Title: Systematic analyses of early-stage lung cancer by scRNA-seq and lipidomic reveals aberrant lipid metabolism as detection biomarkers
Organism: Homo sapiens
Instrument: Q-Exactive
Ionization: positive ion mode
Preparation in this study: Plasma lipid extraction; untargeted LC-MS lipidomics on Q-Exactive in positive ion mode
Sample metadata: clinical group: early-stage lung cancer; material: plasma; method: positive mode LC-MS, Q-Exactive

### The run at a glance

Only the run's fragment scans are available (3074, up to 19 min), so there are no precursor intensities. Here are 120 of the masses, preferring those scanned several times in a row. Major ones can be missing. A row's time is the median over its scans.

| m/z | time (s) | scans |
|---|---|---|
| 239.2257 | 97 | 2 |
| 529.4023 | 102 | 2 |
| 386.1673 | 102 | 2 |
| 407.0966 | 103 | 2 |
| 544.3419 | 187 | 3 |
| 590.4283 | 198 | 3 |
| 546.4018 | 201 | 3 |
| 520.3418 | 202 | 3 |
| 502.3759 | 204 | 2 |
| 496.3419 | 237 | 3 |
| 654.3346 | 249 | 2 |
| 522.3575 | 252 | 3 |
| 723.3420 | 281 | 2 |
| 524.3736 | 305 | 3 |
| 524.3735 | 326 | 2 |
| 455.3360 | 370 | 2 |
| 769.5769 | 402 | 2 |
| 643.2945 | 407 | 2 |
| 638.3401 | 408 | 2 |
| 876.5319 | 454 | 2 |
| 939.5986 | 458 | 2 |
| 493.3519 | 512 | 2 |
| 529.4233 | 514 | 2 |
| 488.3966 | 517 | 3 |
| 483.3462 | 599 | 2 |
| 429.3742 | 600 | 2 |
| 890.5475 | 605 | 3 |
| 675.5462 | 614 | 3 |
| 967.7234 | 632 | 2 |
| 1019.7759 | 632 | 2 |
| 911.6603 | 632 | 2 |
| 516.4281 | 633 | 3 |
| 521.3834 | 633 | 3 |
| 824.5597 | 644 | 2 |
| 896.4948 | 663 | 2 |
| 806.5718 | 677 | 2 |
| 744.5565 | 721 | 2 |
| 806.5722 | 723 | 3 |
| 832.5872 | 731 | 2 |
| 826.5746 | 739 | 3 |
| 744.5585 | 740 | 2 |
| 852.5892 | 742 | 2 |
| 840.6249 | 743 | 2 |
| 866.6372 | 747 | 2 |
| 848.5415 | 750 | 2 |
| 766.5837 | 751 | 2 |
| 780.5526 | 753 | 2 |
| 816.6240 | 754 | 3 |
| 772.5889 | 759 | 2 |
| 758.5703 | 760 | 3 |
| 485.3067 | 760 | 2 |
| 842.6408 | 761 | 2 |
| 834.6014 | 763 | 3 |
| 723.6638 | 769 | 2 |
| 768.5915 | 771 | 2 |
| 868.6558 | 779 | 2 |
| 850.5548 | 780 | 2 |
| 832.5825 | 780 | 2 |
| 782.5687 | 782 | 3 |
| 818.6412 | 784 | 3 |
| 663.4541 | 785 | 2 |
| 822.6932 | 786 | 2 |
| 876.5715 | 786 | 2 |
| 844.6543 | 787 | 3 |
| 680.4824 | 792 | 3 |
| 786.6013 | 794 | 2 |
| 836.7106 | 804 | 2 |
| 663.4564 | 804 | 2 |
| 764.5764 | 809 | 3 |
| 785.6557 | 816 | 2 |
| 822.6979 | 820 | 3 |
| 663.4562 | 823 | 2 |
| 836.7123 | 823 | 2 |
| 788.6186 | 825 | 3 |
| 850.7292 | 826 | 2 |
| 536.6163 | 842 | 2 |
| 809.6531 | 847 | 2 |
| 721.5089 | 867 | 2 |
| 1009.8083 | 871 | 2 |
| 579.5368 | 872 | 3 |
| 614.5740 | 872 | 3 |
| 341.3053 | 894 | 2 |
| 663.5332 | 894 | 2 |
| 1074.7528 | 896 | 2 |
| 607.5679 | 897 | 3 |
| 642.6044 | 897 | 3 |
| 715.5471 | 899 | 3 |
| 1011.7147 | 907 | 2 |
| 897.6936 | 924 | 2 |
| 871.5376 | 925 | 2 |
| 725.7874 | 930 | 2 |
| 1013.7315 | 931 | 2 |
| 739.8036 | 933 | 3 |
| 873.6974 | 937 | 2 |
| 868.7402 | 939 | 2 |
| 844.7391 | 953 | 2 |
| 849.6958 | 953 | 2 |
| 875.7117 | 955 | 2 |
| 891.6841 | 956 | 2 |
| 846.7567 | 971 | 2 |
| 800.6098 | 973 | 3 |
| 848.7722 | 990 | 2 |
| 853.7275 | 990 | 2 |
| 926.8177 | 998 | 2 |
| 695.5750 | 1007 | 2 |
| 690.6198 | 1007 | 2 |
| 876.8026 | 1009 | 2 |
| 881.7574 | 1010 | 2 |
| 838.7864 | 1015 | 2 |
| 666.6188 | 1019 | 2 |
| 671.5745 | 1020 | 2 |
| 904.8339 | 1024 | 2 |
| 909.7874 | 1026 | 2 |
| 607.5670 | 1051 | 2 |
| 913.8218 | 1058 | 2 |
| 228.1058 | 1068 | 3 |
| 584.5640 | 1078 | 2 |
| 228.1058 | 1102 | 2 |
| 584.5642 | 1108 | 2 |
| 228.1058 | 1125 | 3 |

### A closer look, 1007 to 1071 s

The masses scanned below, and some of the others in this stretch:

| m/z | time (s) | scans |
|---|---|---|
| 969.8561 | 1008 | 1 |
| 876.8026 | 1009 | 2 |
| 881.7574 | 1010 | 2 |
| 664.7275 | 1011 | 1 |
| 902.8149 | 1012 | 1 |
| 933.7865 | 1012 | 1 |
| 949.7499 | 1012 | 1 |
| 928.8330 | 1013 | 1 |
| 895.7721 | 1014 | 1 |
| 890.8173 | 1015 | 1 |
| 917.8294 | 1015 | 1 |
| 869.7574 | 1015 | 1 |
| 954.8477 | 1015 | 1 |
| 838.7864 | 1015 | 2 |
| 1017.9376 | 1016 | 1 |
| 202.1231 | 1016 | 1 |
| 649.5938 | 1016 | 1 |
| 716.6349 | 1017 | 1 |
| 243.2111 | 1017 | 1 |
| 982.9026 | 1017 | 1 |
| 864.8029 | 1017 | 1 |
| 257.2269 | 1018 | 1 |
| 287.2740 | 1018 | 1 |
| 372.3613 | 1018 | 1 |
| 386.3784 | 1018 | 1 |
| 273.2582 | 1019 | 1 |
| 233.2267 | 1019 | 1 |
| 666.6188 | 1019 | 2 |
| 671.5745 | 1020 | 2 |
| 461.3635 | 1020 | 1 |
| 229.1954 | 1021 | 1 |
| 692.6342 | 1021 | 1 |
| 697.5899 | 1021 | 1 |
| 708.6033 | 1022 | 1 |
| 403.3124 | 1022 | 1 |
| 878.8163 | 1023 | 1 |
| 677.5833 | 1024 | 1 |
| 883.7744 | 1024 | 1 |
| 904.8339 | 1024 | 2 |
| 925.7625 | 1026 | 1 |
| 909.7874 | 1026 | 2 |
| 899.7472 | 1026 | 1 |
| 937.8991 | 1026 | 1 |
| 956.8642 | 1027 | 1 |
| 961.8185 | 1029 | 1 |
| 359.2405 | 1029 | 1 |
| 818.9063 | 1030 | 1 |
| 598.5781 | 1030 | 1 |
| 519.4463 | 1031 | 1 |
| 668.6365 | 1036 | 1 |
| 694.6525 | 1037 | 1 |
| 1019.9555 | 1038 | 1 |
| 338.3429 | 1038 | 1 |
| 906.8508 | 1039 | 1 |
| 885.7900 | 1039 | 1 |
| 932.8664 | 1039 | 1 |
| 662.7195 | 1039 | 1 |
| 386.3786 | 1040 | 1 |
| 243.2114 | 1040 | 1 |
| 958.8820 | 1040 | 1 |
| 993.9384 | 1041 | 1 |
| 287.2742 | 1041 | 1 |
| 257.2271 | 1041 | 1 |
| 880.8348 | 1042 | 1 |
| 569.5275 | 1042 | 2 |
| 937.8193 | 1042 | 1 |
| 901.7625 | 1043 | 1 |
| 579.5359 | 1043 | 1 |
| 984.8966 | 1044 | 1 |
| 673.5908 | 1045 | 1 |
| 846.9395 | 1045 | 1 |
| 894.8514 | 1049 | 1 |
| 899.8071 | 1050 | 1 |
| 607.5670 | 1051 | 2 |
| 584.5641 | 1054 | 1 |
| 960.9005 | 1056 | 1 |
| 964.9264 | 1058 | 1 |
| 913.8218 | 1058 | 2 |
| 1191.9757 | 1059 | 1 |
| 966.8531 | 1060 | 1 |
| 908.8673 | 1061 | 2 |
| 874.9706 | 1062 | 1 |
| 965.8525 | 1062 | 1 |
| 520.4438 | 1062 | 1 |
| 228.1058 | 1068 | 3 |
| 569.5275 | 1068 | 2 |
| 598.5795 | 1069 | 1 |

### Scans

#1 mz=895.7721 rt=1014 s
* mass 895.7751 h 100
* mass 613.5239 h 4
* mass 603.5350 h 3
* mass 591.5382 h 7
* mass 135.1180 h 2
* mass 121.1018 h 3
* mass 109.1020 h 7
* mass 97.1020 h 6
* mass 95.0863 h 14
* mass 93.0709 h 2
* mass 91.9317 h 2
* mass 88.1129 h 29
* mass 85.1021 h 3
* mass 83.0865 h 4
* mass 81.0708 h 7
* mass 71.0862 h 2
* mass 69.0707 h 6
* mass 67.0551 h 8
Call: Best ion formula, uncertain: C56H104NaO6+. Likely class: Glycerolipids.
Assigned peaks:
67.0551 C5H7+
69.0707 C5H9+
71.0862 C5H11+
81.0708 C6H9+
83.0865 C6H11+
85.1021 C6H13+
93.0709 C7H9+
95.0863 C7H11+
97.1020 C7H13+
109.1020 C8H13+
121.1018 C9H13+
135.1180 C10H15+
613.5239 C40H69O4+
895.7751 C56H104NaO6+ precursor

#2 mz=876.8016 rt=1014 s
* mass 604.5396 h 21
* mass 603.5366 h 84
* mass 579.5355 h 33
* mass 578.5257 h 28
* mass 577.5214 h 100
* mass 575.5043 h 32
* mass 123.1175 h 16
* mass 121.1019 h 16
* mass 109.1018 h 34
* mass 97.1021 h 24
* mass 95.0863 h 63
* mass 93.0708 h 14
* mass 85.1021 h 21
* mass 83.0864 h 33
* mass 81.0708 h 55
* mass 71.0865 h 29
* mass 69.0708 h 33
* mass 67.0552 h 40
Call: [M+NH4]+ of TG 52:2, C55H102O6 (rule-based lipid annotation).
Assigned peaks:
67.0552 C5H7+
69.0708 C5H9+
71.0865 C5H11+
81.0708 C6H9+
83.0864 C6H11+
85.1021 C6H13+
93.0708 C7H9+
95.0863 C7H11+
97.1021 C7H13+
109.1018 C8H13+
121.1019 C9H13+
123.1175 C9H15+
575.5043 C37H67O4+
577.5214 C37H69O4+
579.5355 C37H71O4+
603.5366 C39H71O4+

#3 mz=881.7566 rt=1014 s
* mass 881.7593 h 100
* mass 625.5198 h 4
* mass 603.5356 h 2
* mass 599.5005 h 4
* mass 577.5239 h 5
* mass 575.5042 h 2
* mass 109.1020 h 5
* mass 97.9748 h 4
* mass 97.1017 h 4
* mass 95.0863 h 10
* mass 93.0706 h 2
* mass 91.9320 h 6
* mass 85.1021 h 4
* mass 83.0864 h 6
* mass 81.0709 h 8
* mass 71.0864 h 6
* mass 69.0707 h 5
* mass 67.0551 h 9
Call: Appears at about the same time as scan 2, and the two masses fit one molecule, C55H102O6, as [M+NH4]+ there and [M+Na]+ here. So this ion is probably C55H102NaO6+.
Assigned peaks:
67.0551 C5H7+
69.0707 C5H9+
71.0864 C5H11+
81.0709 C6H9+
83.0864 C6H11+
85.1021 C6H13+
93.0706 C7H9+
95.0863 C7H11+
97.1017 C7H13+
109.1020 C8H13+
577.5239 C37H69O4+
625.5198 C39H70NaO4+
881.7593 C55H102NaO6+ precursor

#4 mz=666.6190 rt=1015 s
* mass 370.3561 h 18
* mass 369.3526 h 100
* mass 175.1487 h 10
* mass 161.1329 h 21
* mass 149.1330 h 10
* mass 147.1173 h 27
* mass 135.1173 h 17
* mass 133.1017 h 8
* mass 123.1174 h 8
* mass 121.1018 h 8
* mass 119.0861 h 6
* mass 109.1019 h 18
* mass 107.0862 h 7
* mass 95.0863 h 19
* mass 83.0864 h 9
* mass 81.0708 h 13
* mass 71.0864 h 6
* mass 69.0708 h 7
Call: cholesteryl ester; CE 18:2; C45H76O2; [M+NH4]+. The chain is known only by its carbons and double bonds.
Assigned peaks:
69.0708 C5H9+
71.0864 C5H11+
81.0708 C6H9+
83.0864 C6H11+
95.0863 C7H11+
107.0862 C8H11+
109.1019 C8H13+
119.0861 C9H11+
121.1018 C9H13+
123.1174 C9H15+
133.1017 C10H13+
135.1173 C10H15+
147.1173 C11H15+
149.1330 C11H17+
161.1329 C12H17+
175.1487 C13H19+
369.3526 C27H45+

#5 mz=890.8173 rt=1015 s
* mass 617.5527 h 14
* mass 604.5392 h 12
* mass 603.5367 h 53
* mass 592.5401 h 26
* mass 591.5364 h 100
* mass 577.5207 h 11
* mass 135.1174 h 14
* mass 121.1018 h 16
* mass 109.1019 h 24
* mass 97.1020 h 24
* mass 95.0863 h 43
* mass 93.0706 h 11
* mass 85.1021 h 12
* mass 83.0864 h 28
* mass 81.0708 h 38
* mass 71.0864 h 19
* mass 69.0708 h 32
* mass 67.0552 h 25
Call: Level 3: TG 53:2 | C56H104O6 | [M+NH4]+.
Assigned peaks:
67.0552 C5H7+
69.0708 C5H9+
71.0864 C5H11+
81.0708 C6H9+
83.0864 C6H11+
85.1021 C6H13+
93.0706 C7H9+
95.0863 C7H11+
97.1020 C7H13+
109.1019 C8H13+
121.1018 C9H13+
135.1174 C10H15+
577.5207 C37H69O4+
591.5364 C38H71O4+
603.5367 C39H71O4+
617.5527 C40H73O4+

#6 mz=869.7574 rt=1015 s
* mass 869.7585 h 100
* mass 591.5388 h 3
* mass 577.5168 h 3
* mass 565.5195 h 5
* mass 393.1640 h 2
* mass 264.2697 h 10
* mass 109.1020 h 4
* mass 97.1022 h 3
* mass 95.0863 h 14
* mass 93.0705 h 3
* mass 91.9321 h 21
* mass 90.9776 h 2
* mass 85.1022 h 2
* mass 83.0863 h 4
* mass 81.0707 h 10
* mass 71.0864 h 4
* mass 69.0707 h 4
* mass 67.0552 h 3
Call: Composition C54H102NaO6+; not identified further. Likely class: Glycerolipids. This ion alone may not settle the call.
Assigned peaks:
67.0552 C5H7+
69.0707 C5H9+
71.0864 C5H11+
81.0707 C6H9+
83.0863 C6H11+
85.1022 C6H13+
93.0705 C7H9+
95.0863 C7H11+
97.1022 C7H13+
109.1020 C8H13+
577.5168 C35H70NaO4+
591.5388 C38H71O4+
869.7585 C54H102NaO6+ precursor

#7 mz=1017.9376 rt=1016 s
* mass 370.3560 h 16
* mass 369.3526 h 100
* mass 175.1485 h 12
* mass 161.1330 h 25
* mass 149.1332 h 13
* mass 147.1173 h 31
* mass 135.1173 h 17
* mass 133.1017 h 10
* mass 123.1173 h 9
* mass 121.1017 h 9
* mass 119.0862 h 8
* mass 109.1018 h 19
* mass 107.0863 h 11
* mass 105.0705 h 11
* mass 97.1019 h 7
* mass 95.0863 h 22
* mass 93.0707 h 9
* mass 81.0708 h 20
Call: By mass alone: 161.1330 C12H17+, 149.1332 C11H17+, 147.1173 C11H15+, 135.1173 C10H15+, 133.1017 C10H13+, 123.1173 C9H15+, 121.1017 C9H13+, 119.0862 C9H11+, 109.1018 C8H13+, 107.0863 C8H11+, 105.0705 C8H9+, 97.1019 C7H13+, 95.0863 C7H11+, 93.0707 C7H9+, 81.0708 C6H9+.

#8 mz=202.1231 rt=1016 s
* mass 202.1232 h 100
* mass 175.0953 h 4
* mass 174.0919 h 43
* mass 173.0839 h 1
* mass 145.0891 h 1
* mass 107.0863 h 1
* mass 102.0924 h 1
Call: [M+H]+ of C13H15NO; best candidate, uncertain: 6-ethoxy-2,4-dimethylquinoline, CCOc1ccc2nc(C)cc(C)c2c1.
Structure candidates for C13H15NO [M+H]+, most likely first:
66% 6-ethoxy-2,4-dimethylquinoline, CCOc1ccc2nc(C)cc(C)c2c1
34% something else
Assigned peaks:
174.0919 C11H12NO+ (C2H4 lost)
202.1232 C13H16NO+ precursor

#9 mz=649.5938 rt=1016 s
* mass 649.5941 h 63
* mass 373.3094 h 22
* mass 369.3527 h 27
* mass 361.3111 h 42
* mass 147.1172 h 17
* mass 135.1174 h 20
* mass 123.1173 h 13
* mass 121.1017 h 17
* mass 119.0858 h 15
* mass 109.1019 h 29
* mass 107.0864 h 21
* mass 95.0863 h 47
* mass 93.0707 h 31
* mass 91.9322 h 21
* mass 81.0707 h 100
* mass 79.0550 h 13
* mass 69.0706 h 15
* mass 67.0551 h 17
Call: Appears at about the same time as scan 4, and together they fit one molecule, C45H76O2, as [M+NH4]+ there and [M+H]+ here. A weak lead: CE 18:2, C45H76O2, [M+H]+.
Assigned peaks:
67.0551 C5H7+
69.0706 C5H9+
79.0550 C6H7+
81.0707 C6H9+
93.0707 C7H9+
95.0863 C7H11+
107.0864 C8H11+
109.1019 C8H13+
119.0858 C9H11+
121.1017 C9H13+
123.1173 C9H15+
135.1174 C10H15+
147.1172 C11H15+
361.3111 C24H41O2+
369.3527 C27H45+
649.5941 C45H77O2+ precursor

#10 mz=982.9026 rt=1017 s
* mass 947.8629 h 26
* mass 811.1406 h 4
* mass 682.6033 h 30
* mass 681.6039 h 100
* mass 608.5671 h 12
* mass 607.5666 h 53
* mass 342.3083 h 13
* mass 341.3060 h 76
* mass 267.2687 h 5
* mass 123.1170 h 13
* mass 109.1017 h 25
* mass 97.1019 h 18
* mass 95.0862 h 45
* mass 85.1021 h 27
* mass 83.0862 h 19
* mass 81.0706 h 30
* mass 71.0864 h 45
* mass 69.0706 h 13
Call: Best ion formula, uncertain: C60H120NO8+. Likely class: Glycerolipids.
Assigned peaks:
69.0706 C5H9+
71.0864 C5H11+
81.0706 C6H9+
83.0862 C6H11+
85.1021 C6H13+
95.0862 C7H11+
97.1019 C7H13+
109.1017 C8H13+
123.1170 C9H15+
267.2687 C18H35O+
341.3060 C21H41O3+
607.5666 C39H75O4+
681.6039 C42H81O6+
682.6033 C41H80NO6+

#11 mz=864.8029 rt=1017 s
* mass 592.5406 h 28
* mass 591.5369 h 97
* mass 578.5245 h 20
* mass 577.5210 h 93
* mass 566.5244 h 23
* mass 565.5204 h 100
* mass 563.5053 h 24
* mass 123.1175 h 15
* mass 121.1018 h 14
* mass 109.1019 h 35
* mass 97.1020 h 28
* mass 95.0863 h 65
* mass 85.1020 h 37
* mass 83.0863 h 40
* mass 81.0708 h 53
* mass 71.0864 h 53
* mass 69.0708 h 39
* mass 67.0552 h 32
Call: [M+NH4]+ of TG 51:1, C54H102O6 (rule-based lipid annotation).
Assigned peaks:
67.0552 C5H7+
69.0708 C5H9+
71.0864 C5H11+
81.0708 C6H9+
83.0863 C6H11+
85.1020 C6H13+
95.0863 C7H11+
97.1020 C7H13+
109.1019 C8H13+
121.1018 C9H13+
123.1175 C9H15+
563.5053 C36H67O4+
565.5204 C36H69O4+
577.5210 C37H69O4+
591.5369 C38H71O4+

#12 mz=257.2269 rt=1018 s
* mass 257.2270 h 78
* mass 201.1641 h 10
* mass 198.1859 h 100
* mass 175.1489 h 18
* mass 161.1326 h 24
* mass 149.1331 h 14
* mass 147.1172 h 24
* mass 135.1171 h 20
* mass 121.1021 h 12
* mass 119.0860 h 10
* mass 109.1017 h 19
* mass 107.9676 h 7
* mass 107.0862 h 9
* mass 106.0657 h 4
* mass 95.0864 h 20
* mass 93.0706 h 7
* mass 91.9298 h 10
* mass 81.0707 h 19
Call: Composition C19H29+; not identified further.
Structure candidates, most likely first:
21% CC12C=CCC1C1CC=C3CCCCC3(C)C1CC2 as [M+H]+
7% Androstenol, CC12C=CCC1C1CCC3CC(O)CCC3(C)C1CC2 as [M+H-H2O]+
6% Androstane-3,17-diol, CC12CCC3C(CCC4CC(O)CCC43C)C1CCC2O as [M+H-2H2O]+
4% CC12CCCC=C1CCC1C2CCC2(C)C(O)CCC12 as [M+H-H2O]+
62% something else
Assigned peaks:
81.0707 C6H9+
93.0706 C7H9+
95.0864 C7H11+
107.0862 C8H11+
109.1017 C8H13+
119.0860 C9H11+
121.1021 C9H13+
135.1171 C10H15+
147.1172 C11H15+
149.1331 C11H17+
161.1326 C12H17+ (C7H12 lost)
175.1489 C13H19+ (C6H10 lost)
201.1641 C15H21+ (C4H8 lost)
257.2270 C19H29+ precursor

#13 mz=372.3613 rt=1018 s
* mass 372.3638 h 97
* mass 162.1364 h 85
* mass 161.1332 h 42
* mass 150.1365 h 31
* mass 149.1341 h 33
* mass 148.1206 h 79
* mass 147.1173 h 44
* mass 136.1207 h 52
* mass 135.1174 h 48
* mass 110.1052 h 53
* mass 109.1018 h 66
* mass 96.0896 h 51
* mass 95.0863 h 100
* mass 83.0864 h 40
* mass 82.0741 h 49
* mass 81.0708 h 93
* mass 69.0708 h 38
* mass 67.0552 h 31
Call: By mass alone: 161.1332 C12H17+, 149.1341 C11H17+, 147.1173 C11H15+, 135.1174 C10H15+, 109.1018 C8H13+, 95.0863 C7H11+, 83.0864 C6H11+, 81.0708 C6H9+, 69.0708 C5H9+, 67.0552 C5H7+.

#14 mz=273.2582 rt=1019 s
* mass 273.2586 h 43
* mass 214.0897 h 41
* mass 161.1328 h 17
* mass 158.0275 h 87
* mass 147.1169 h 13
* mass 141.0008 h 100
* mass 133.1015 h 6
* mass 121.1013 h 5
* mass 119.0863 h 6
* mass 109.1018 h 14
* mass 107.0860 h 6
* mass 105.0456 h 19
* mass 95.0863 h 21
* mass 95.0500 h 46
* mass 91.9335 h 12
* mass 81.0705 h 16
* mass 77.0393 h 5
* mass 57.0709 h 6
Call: Best ion formula, uncertain: C20H33+. Much of the strong signal is not assigned to this ion.

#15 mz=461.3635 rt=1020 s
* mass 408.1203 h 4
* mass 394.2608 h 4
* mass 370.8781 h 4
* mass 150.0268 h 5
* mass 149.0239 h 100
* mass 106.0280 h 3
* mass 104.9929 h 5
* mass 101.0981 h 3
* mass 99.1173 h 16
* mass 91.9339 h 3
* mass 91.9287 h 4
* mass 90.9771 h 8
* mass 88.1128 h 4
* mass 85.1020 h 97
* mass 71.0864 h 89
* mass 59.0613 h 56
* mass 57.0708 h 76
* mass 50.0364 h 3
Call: Tentatively CC(C)CCCCCCCCOC(=O)c1ccccc1C(=O)OCCCCCCCC(C)C or a related isomer (C29H48O4, [M+H]+). Likely class: Benzene and substituted derivatives.
Structure candidates for C29H48O4 [M+H]+, most likely first:
8% CC(C)CCCCCCCCOC(=O)c1ccccc1C(=O)OCCCCCCCC(C)C
8% 1-O-decyl 2-O-undecyl benzene-1,2-dicarboxylate, CCCCCCCCCCCOC(=O)c1ccccc1C(=O)OCCCCCCCCCC
5% CC(C)CCCCCCCCCCOC(=O)c1ccccc1C(=O)OCCCCCC(C)C
4% 1-O-decyl 2-O-(9-methyldecyl) benzene-1,2-dicarboxylate, CCCCCCCCCCOC(=O)c1ccccc1C(=O)OCCCCCCCCC(C)C
3% 2-O-(8-methylnonyl) 1-O-undecyl benzene-1,2-dicarboxylate, CCCCCCCCCCCOC(=O)c1ccccc1C(=O)OCCCCCCCC(C)C
72% something else
Assigned peaks:
57.0708 C4H9+
71.0864 C5H11+
85.1020 C6H13+
99.1173 C7H15+
149.0239 C8H5O3+

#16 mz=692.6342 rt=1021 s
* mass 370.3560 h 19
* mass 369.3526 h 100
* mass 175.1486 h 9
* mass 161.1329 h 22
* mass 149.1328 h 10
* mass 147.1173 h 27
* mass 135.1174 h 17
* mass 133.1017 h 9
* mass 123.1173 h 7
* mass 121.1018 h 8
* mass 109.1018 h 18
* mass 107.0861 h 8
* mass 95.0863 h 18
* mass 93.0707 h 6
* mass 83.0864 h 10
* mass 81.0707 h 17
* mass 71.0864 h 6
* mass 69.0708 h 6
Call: Lipid: CE 20:3 (C47H78O2, [M+NH4]+).
Assigned peaks:
69.0708 C5H9+
71.0864 C5H11+
81.0707 C6H9+
83.0864 C6H11+
93.0707 C7H9+
95.0863 C7H11+
107.0861 C8H11+
109.1018 C8H13+
121.1018 C9H13+
123.1173 C9H15+
133.1017 C10H13+
135.1174 C10H15+
147.1173 C11H15+
149.1328 C11H17+
161.1329 C12H17+
175.1486 C13H19+
369.3526 C27H45+

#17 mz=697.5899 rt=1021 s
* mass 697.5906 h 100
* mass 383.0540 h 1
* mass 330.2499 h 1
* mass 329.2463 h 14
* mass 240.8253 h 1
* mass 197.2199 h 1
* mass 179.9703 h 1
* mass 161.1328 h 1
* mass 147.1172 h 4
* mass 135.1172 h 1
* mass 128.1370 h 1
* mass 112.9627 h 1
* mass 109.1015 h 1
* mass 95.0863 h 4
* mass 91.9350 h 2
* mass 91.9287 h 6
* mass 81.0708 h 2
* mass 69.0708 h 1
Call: Comes out with scan 16, and the two masses fit one molecule, C47H78O2, as [M+NH4]+ there and [M+Na]+ here. That would make the ion C47H78NaO2+.
Assigned peaks:
69.0708 C5H9+
81.0708 C6H9+
95.0863 C7H11+
109.1015 C8H13+
135.1172 C10H15+
147.1172 C11H15+
161.1328 C12H17+
329.2463 C20H34NaO2+
697.5906 C47H78NaO2+ precursor

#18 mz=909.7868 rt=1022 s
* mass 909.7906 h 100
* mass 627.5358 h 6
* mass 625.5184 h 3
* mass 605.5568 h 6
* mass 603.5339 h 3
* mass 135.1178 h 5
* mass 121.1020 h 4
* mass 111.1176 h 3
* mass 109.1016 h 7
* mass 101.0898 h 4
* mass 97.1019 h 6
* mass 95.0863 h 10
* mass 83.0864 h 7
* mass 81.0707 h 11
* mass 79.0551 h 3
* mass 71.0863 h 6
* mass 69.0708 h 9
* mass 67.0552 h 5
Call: Best ion formula, uncertain: C57H106NaO6+.
Assigned peaks:
67.0552 C5H7+
69.0708 C5H9+
71.0863 C5H11+
79.0551 C6H7+
81.0707 C6H9+
83.0864 C6H11+
95.0863 C7H11+
97.1019 C7H13+
109.1016 C8H13+
111.1176 C8H15+
121.1020 C9H13+
135.1178 C10H15+
603.5339 C37H72NaO4+
605.5568 C39H73O4+
625.5184 C39H70NaO4+
909.7906 C57H106NaO6+ precursor

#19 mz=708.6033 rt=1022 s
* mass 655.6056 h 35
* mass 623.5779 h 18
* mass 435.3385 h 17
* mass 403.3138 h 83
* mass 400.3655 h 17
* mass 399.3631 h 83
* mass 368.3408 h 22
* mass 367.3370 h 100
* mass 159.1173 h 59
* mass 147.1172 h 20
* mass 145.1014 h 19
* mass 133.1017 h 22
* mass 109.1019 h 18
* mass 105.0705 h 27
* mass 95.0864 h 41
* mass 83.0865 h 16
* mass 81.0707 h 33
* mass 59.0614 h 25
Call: Best ion formula, uncertain: C44H83ClNO3+.
Assigned peaks:
81.0707 C6H9+
83.0865 C6H11+
95.0864 C7H11+
105.0705 C8H9+
109.1019 C8H13+
133.1017 C10H13+
145.1014 C11H13+
147.1172 C11H15+
159.1173 C12H15+
367.3370 C27H43+

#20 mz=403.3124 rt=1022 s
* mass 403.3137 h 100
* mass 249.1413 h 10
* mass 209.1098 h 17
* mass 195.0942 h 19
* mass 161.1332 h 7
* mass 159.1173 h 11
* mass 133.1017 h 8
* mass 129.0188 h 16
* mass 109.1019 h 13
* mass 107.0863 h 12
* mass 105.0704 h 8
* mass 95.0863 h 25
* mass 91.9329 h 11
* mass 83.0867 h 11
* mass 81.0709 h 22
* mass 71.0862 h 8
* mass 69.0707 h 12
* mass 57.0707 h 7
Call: By mass alone: 161.1332 C12H17+, 159.1173 C12H15+, 133.1017 C10H13+, 109.1019 C8H13+, 107.0863 C8H11+, 105.0704 C8H9+, 95.0863 C7H11+, 83.0867 C6H11+, 81.0709 C6H9+, 71.0862 C5H11+, 69.0707 C5H9+, 57.0707 C4H9+. Formula candidates: C27H44Cl+, score 0.11.

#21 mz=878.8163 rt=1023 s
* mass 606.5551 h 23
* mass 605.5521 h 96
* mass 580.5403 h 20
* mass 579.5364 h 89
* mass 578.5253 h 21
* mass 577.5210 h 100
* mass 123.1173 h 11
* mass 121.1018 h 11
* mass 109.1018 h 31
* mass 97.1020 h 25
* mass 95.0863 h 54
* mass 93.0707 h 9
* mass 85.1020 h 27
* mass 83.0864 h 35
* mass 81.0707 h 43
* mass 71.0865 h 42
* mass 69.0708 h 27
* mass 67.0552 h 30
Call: triacylglycerol; TG 52:1; C55H104O6; [M+NH4]+. Only the total of carbons and double bonds is known.
Assigned peaks:
67.0552 C5H7+
69.0708 C5H9+
71.0865 C5H11+
81.0707 C6H9+
83.0864 C6H11+
85.1020 C6H13+
93.0707 C7H9+
95.0863 C7H11+
97.1020 C7H13+
109.1018 C8H13+
121.1018 C9H13+
123.1173 C9H15+
577.5210 C37H69O4+
579.5364 C37H71O4+
605.5521 C39H73O4+

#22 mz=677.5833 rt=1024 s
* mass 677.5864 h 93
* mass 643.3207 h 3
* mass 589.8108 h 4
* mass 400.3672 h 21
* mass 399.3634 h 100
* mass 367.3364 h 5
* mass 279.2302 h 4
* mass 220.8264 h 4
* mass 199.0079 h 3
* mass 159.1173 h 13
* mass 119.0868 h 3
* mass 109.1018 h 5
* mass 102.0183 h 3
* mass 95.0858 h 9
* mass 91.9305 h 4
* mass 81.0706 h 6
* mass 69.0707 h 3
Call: Best ion formula, uncertain: C44H78NaO3+.
Assigned peaks:
81.0706 C6H9+
95.0858 C7H11+
109.1018 C8H13+
159.1173 C12H15+
279.2302 C16H32NaO2+
677.5864 C44H78NaO3+ precursor

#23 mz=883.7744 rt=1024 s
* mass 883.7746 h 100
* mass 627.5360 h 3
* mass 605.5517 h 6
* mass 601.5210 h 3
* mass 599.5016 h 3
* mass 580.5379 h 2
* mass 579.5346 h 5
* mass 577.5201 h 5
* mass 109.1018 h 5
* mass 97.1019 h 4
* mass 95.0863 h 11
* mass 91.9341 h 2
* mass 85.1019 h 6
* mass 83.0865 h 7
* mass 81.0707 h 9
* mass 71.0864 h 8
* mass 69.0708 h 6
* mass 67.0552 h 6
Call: Appears at about the same time as scan 21, and the two masses fit one molecule, C55H104O6, as [M+NH4]+ there and [M+Na]+ here. The ion is then C55H104NaO6+.
Assigned peaks:
67.0552 C5H7+
69.0708 C5H9+
71.0864 C5H11+
81.0707 C6H9+
83.0865 C6H11+
85.1019 C6H13+
95.0863 C7H11+
97.1019 C7H13+
109.1018 C8H13+
579.5346 C35H72NaO4+
599.5016 C37H68NaO4+
627.5360 C39H72NaO4+
883.7746 C55H104NaO6+ precursor

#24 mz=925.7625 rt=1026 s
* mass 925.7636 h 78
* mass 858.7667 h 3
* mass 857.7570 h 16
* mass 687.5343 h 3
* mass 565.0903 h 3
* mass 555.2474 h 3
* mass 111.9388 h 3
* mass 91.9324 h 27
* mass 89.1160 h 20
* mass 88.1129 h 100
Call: Best ion formula, uncertain: C57H106KO6+. This ion alone may not settle the call. Much of the strong signal is not assigned to this ion.

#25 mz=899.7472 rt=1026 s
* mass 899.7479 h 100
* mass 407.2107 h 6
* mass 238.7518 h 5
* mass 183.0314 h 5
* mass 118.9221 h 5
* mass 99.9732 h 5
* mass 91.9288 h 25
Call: Elutes with scan 21, and the two masses fit one molecule, C55H104O6, as [M+NH4]+ there and [M+K]+ here. The ion is then C55H104KO6+.

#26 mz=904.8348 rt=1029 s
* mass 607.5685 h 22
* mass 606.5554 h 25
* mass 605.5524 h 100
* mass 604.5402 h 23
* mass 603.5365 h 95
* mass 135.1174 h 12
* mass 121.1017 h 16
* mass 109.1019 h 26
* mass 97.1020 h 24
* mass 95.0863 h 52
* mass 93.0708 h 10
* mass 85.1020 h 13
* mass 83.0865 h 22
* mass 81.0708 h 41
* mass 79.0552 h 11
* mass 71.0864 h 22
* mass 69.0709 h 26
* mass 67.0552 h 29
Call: triacylglycerol; TG 54:2; C57H106O6; [M+NH4]+. Sum composition; the individual chains are not resolved.
Assigned peaks:
67.0552 C5H7+
69.0709 C5H9+
71.0864 C5H11+
79.0552 C6H7+
81.0708 C6H9+
83.0865 C6H11+
85.1020 C6H13+
93.0708 C7H9+
95.0863 C7H11+
97.1020 C7H13+
109.1019 C8H13+
121.1017 C9H13+
135.1174 C10H15+
603.5365 C39H71O4+
605.5524 C39H73O4+
607.5685 C39H75O4+

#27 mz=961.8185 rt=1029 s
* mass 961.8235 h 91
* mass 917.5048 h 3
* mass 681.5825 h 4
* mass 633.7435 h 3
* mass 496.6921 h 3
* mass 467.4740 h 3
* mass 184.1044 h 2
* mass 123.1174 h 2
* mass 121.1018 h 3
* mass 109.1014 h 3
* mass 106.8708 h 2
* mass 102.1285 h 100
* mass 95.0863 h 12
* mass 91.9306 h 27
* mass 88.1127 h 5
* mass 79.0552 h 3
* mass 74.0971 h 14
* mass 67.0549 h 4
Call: Best ion formula, uncertain: C61H110NaO6+. This ion alone may not settle the call. Much of the strong signal is not assigned to this ion.

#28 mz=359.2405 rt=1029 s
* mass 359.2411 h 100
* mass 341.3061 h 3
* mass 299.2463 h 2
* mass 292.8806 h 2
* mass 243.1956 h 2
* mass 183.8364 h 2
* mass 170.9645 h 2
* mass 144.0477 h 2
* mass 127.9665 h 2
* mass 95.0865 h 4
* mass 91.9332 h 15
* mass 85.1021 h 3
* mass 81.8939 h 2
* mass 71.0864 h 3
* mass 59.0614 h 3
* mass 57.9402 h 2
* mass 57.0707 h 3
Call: Composition C17H36NaO6+; not identified further. This ion alone may not settle the call.

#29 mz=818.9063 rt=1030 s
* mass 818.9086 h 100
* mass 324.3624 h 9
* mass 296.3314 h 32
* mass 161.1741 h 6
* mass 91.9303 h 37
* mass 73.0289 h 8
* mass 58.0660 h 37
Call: By mass alone: 73.0289 C3H5O2+, 58.0660 C3H8N+.

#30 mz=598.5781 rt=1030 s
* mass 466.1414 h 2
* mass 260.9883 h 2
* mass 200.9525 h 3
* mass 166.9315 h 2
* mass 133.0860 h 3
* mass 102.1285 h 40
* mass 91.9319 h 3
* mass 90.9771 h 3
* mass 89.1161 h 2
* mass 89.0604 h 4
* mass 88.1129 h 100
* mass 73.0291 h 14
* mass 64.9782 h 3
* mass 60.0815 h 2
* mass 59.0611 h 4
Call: Best ion formula, uncertain: C37H76NO4+.
Assigned peaks:
73.0291 C3H5O2+

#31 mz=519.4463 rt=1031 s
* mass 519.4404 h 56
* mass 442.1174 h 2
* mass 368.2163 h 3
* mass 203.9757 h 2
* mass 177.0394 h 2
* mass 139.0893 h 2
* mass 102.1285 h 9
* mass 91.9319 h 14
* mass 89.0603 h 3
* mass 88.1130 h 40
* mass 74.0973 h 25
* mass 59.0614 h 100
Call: By mass alone: 102.1285 C6H16N+, 88.1130 C5H14N+, 74.0973 C4H12N+, 59.0614 C2H7N2+.

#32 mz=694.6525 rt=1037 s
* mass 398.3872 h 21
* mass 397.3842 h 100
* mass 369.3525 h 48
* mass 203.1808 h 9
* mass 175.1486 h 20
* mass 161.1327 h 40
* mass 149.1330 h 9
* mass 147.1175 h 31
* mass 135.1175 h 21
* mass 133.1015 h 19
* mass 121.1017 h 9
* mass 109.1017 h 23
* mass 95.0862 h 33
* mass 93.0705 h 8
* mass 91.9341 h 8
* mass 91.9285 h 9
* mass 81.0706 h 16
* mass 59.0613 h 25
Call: Probably CE 20:2, C47H80O2, as [M+NH4]+.
Assigned peaks:
81.0706 C6H9+
93.0705 C7H9+
95.0862 C7H11+
109.1017 C8H13+
121.1017 C9H13+
133.1015 C10H13+
135.1175 C10H15+
147.1175 C11H15+
149.1330 C11H17+
161.1327 C12H17+
175.1486 C13H19+
203.1808 C15H23+
369.3525 C27H45+
397.3842 C29H49+

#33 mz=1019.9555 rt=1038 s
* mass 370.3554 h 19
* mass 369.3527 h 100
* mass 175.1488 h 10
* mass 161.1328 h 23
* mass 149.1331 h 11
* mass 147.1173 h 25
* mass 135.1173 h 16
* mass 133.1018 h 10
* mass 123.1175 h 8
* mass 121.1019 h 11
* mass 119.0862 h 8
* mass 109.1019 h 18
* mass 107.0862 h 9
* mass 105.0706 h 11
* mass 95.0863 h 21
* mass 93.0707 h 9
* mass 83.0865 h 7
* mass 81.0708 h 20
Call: By mass alone: 161.1328 C12H17+, 149.1331 C11H17+, 147.1173 C11H15+, 135.1173 C10H15+, 133.1018 C10H13+, 123.1175 C9H15+, 121.1019 C9H13+, 119.0862 C9H11+, 109.1019 C8H13+, 107.0862 C8H11+, 105.0706 C8H9+, 95.0863 C7H11+, 93.0707 C7H9+, 83.0865 C6H11+, 81.0708 C6H9+.

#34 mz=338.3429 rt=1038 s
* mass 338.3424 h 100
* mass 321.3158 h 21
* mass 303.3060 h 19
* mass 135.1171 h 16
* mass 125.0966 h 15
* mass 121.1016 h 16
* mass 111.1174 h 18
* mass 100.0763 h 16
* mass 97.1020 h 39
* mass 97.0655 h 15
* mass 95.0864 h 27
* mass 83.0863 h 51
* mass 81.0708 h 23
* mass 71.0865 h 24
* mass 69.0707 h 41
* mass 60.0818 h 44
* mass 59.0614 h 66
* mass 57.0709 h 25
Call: Ion C22H44NO+, likely [M+H]+ of C22H43NO; structure open.
Assigned peaks:
57.0709 C4H9+
60.0818 C3H10N+
69.0707 C5H9+
71.0865 C5H11+
81.0708 C6H9+
83.0863 C6H11+
95.0864 C7H11+
97.0655 C6H9O+
97.1020 C7H13+
100.0763 C5H10NO+
111.1174 C8H15+
121.1016 C9H13+
125.0966 C8H13O+
135.1171 C10H15+
303.3060 C22H39+ (H2O + NH3 lost)
321.3158 C22H41O+ (NH3 lost)
338.3424 C22H44NO+ precursor

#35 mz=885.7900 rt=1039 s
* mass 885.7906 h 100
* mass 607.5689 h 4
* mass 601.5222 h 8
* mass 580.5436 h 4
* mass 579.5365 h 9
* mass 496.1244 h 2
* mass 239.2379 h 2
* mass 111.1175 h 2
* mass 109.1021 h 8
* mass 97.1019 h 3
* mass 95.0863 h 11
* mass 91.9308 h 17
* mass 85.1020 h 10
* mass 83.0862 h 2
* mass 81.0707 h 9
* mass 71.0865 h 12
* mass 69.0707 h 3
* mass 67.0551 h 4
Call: Composition C55H106NaO6+; not identified further.
Assigned peaks:
67.0551 C5H7+
69.0707 C5H9+
71.0865 C5H11+
81.0707 C6H9+
83.0862 C6H11+
85.1020 C6H13+
95.0863 C7H11+
97.1019 C7H13+
109.1021 C8H13+
111.1175 C8H15+
239.2379 C16H31O+
601.5222 C37H70NaO4+
885.7906 C55H106NaO6+ precursor

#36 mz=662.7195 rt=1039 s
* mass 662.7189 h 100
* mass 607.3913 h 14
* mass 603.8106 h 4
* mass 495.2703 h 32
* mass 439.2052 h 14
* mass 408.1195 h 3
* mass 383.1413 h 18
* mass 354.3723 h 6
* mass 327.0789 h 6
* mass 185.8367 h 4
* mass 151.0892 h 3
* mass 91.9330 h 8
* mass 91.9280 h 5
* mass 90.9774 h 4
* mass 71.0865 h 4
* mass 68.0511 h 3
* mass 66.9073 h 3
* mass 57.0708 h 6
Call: By mass alone: 71.0865 C5H11+, 57.0708 C4H9+.

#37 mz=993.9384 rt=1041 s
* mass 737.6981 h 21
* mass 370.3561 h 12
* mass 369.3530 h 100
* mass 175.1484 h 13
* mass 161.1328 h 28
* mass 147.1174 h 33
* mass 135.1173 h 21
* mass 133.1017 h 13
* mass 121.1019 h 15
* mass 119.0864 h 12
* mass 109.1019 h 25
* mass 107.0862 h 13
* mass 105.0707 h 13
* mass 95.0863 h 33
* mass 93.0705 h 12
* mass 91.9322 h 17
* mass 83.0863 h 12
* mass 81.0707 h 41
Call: By mass alone: 161.1328 C12H17+, 147.1174 C11H15+, 135.1173 C10H15+, 133.1017 C10H13+, 121.1019 C9H13+, 119.0864 C9H11+, 109.1019 C8H13+, 107.0862 C8H11+, 105.0707 C8H9+, 95.0863 C7H11+, 93.0705 C7H9+, 83.0863 C6H11+, 81.0707 C6H9+.

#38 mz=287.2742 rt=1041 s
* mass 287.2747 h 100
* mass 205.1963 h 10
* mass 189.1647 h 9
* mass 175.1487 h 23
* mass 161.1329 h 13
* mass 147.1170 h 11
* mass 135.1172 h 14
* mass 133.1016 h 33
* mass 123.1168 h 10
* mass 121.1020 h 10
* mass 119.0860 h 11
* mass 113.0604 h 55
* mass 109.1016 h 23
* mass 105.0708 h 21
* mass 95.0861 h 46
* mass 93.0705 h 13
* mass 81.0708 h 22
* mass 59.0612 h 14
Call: Composition C21H35+; not identified further.
Assigned peaks:
81.0708 C6H9+
93.0705 C7H9+
95.0861 C7H11+
105.0708 C8H9+
109.1016 C8H13+
119.0860 C9H11+
121.1020 C9H13+
123.1168 C9H15+
133.1016 C10H13+
135.1172 C10H15+
147.1170 C11H15+
161.1329 C12H17+
175.1487 C13H19+
189.1647 C14H21+ (C7H14 lost)
205.1963 C15H25+ (C6H10 lost)
287.2747 C21H35+ precursor

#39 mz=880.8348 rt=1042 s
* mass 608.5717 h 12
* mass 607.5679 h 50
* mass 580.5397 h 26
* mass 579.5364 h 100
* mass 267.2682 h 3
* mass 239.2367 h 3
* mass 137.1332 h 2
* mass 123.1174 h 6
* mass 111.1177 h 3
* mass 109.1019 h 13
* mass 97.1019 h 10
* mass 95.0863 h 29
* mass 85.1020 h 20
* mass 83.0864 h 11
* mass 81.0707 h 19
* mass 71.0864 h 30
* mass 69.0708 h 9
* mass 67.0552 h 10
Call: Lipid: TG 52:0 (C55H106O6, [M+NH4]+). Only the total of carbons and double bonds is known.
Assigned peaks:
67.0552 C5H7+
69.0708 C5H9+
71.0864 C5H11+
81.0707 C6H9+
83.0864 C6H11+
85.1020 C6H13+
95.0863 C7H11+
97.1019 C7H13+
109.1019 C8H13+
123.1174 C9H15+
579.5364 C37H71O4+
607.5679 C39H75O4+

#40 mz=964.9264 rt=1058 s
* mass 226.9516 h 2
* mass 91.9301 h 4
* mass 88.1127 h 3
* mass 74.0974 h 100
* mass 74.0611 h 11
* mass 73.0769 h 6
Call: By mass alone: 74.0974 C4H12N+, 74.0611 C3H8NO+, 73.0769 C3H9N2+.

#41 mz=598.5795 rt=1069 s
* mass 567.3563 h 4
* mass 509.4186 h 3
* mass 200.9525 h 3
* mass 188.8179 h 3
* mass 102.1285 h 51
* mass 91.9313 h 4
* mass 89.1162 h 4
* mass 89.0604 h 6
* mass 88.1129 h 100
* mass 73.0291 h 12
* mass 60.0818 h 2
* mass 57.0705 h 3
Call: Best ion formula, uncertain: C37H76NO4+.
Assigned peaks:
73.0291 C3H5O2+

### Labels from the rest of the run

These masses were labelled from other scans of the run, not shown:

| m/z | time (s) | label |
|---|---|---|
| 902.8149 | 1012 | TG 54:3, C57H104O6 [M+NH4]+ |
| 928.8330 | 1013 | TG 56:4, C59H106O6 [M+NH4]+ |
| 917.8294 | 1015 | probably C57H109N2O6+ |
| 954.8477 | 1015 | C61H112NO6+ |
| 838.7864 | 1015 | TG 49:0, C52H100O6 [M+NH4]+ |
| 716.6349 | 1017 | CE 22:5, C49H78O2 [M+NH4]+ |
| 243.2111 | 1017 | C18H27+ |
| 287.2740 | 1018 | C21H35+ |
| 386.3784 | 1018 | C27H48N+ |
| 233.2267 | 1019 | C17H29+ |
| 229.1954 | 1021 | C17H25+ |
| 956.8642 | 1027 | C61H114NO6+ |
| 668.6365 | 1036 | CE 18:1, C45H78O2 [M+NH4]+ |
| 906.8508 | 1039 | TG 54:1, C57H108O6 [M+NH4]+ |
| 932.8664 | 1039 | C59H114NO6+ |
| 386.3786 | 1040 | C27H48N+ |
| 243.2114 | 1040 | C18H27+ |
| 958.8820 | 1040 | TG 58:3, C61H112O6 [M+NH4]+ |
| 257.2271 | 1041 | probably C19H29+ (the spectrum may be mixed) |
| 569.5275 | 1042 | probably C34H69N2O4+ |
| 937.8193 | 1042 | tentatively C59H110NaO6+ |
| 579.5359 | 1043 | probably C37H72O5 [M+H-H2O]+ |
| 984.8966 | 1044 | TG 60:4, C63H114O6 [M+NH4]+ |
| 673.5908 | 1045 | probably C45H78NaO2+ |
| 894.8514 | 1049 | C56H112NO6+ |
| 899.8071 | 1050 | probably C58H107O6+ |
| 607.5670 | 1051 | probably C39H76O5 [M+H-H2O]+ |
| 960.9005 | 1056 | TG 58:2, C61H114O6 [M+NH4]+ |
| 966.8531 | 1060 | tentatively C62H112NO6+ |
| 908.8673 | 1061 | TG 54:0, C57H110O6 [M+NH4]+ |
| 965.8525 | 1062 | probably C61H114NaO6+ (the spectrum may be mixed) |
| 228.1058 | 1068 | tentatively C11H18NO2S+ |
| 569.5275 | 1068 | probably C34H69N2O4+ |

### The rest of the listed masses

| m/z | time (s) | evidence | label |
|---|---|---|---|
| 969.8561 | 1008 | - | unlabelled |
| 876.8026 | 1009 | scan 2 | TG 52:2, C55H102O6 [M+NH4]+ |
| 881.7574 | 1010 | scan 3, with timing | probably [M+Na]+ of the molecule that gives 876.8026 (TG 52:2) |
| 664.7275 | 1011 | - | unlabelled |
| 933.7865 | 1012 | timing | probably [M+Na]+ of the molecule that gives 928.8330 (TG 56:4) |
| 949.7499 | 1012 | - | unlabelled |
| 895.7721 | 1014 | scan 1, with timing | probably [M+Na]+ of the molecule that gives 890.8173 (TG 53:2) |
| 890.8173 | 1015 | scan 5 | TG 53:2, C56H104O6 [M+NH4]+ |
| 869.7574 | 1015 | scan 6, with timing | probably [M+Na]+ of the molecule that gives 864.8029 (TG 51:1) |
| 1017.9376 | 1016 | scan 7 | unlabelled |
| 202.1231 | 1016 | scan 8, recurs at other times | tentatively 6-ethoxy-2,4-dimethylquinoline, C13H15NO [M+H]+ (perhaps background, or a peak's tail) |
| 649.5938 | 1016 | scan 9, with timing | probably [M+H]+ of the molecule that gives 666.6188 (CE 18:2) |
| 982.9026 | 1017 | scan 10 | tentatively C60H120NO8+ |
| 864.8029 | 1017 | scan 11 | TG 51:1, C54H102O6 [M+NH4]+ |
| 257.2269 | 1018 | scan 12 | C19H29+ |
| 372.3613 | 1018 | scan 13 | unlabelled |
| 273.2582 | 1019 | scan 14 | tentatively C20H33+ (the spectrum may be mixed) |
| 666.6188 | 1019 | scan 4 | CE 18:2, C45H76O2 [M+NH4]+ |
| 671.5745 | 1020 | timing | probably [M+Na]+ of the molecule that gives 666.6188 (CE 18:2) |
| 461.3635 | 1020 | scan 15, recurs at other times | tentatively CC(C)CCCCCCCCOC(=O)c1ccccc1C(=O)OCCCCCCCC(C)C or an isomer, C29H48O4 [M+H]+, usually a lab contaminant (perhaps background, or a peak's tail) |
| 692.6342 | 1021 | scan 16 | CE 20:3, C47H78O2 [M+NH4]+ |
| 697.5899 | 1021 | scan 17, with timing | probably [M+Na]+ of the molecule that gives 692.6342 (CE 20:3) |
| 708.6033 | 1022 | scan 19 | tentatively C44H83ClNO3+ |
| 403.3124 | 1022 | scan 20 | unlabelled |
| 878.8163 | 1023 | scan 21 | TG 52:1, C55H104O6 [M+NH4]+ |
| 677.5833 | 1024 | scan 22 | tentatively C44H78NaO3+ |
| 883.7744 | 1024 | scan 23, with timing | probably [M+Na]+ of the molecule that gives 878.8163 (TG 52:1) |
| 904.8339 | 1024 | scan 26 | TG 54:2, C57H106O6 [M+NH4]+ |
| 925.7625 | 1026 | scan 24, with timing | probably [M+K]+ of the molecule that gives 904.8339 (TG 54:2) |
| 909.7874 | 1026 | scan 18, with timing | probably [M+Na]+ of the molecule that gives 904.8339 (TG 54:2) |
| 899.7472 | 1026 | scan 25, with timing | probably [M+K]+ of the molecule that gives 878.8163 (TG 52:1) |
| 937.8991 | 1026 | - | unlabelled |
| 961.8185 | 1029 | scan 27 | tentatively C61H110NaO6+ (the spectrum may be mixed) |
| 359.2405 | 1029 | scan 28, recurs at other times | probably C17H36NaO6+ (perhaps background, or a peak's tail) |
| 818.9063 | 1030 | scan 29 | unlabelled |
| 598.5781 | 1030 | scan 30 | tentatively C37H76NO4+ |
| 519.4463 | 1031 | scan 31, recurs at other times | unlabelled (perhaps background, or a peak's tail) |
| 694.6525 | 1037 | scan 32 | likely CE 20:2, C47H80O2 [M+NH4]+ |
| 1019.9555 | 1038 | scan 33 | unlabelled |
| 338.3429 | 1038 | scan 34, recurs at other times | probably C22H43NO [M+H]+ (perhaps background, or a peak's tail) |
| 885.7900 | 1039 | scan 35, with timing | probably [M+Na]+ of the molecule that gives 880.8348 (TG 52:0) |
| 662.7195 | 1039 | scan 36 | unlabelled |
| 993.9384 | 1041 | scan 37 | unlabelled |
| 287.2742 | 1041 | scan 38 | C21H35+ |
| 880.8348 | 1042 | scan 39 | TG 52:0, C55H106O6 [M+NH4]+ |
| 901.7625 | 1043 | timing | probably [M+K]+ of the molecule that gives 880.8348 (TG 52:0) |
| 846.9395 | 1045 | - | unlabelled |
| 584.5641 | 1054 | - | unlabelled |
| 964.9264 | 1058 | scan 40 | unlabelled |
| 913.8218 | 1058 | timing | probably [M+Na]+ of the molecule that gives 908.8673 (TG 54:0) |
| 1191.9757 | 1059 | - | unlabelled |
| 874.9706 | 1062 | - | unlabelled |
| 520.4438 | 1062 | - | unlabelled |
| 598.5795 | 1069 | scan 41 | tentatively C37H76NO4+ |

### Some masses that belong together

- At 1009 s, 2 masses probably come from one molecule, TG 52:2 (C55H102O6): 876.8026 [M+NH4]+ and 881.7574 [M+Na]+.
- At 1013 s, 2 masses probably come from one molecule, TG 56:4 (C59H106O6): 928.8330 [M+NH4]+ and 933.7865 [M+Na]+.
- At 1015 s, 2 masses probably come from one molecule, TG 53:2 (C56H104O6): 890.8173 [M+NH4]+ and 895.7721 [M+Na]+.
- At 1017 s, 2 masses probably come from one molecule, TG 51:1 (C54H102O6): 864.8029 [M+NH4]+ and 869.7574 [M+Na]+.
- At 1019 s, 3 masses probably come from one molecule, CE 18:2 (C45H76O2): 666.6188 [M+NH4]+, 649.5938 [M+H]+ and 671.5745 [M+Na]+.
- At 1021 s, 2 masses probably come from one molecule, CE 20:3 (C47H78O2): 692.6342 [M+NH4]+ and 697.5899 [M+Na]+.
- At 1023 s, 3 masses probably come from one molecule, TG 52:1 (C55H104O6): 878.8163 [M+NH4]+, 883.7744 [M+Na]+ and 899.7472 [M+K]+.
- At 1024 s, 3 masses probably come from one molecule, TG 54:2 (C57H106O6): 904.8339 [M+NH4]+, 909.7874 [M+Na]+ and 925.7625 [M+K]+.
- At 1042 s, 3 masses probably come from one molecule, TG 52:0 (C55H106O6): 880.8348 [M+NH4]+, 885.7900 [M+Na]+ and 901.7625 [M+K]+.
- At 1061 s, 2 masses probably come from one molecule, TG 54:0 (C57H110O6): 908.8673 [M+NH4]+ and 913.8218 [M+Na]+.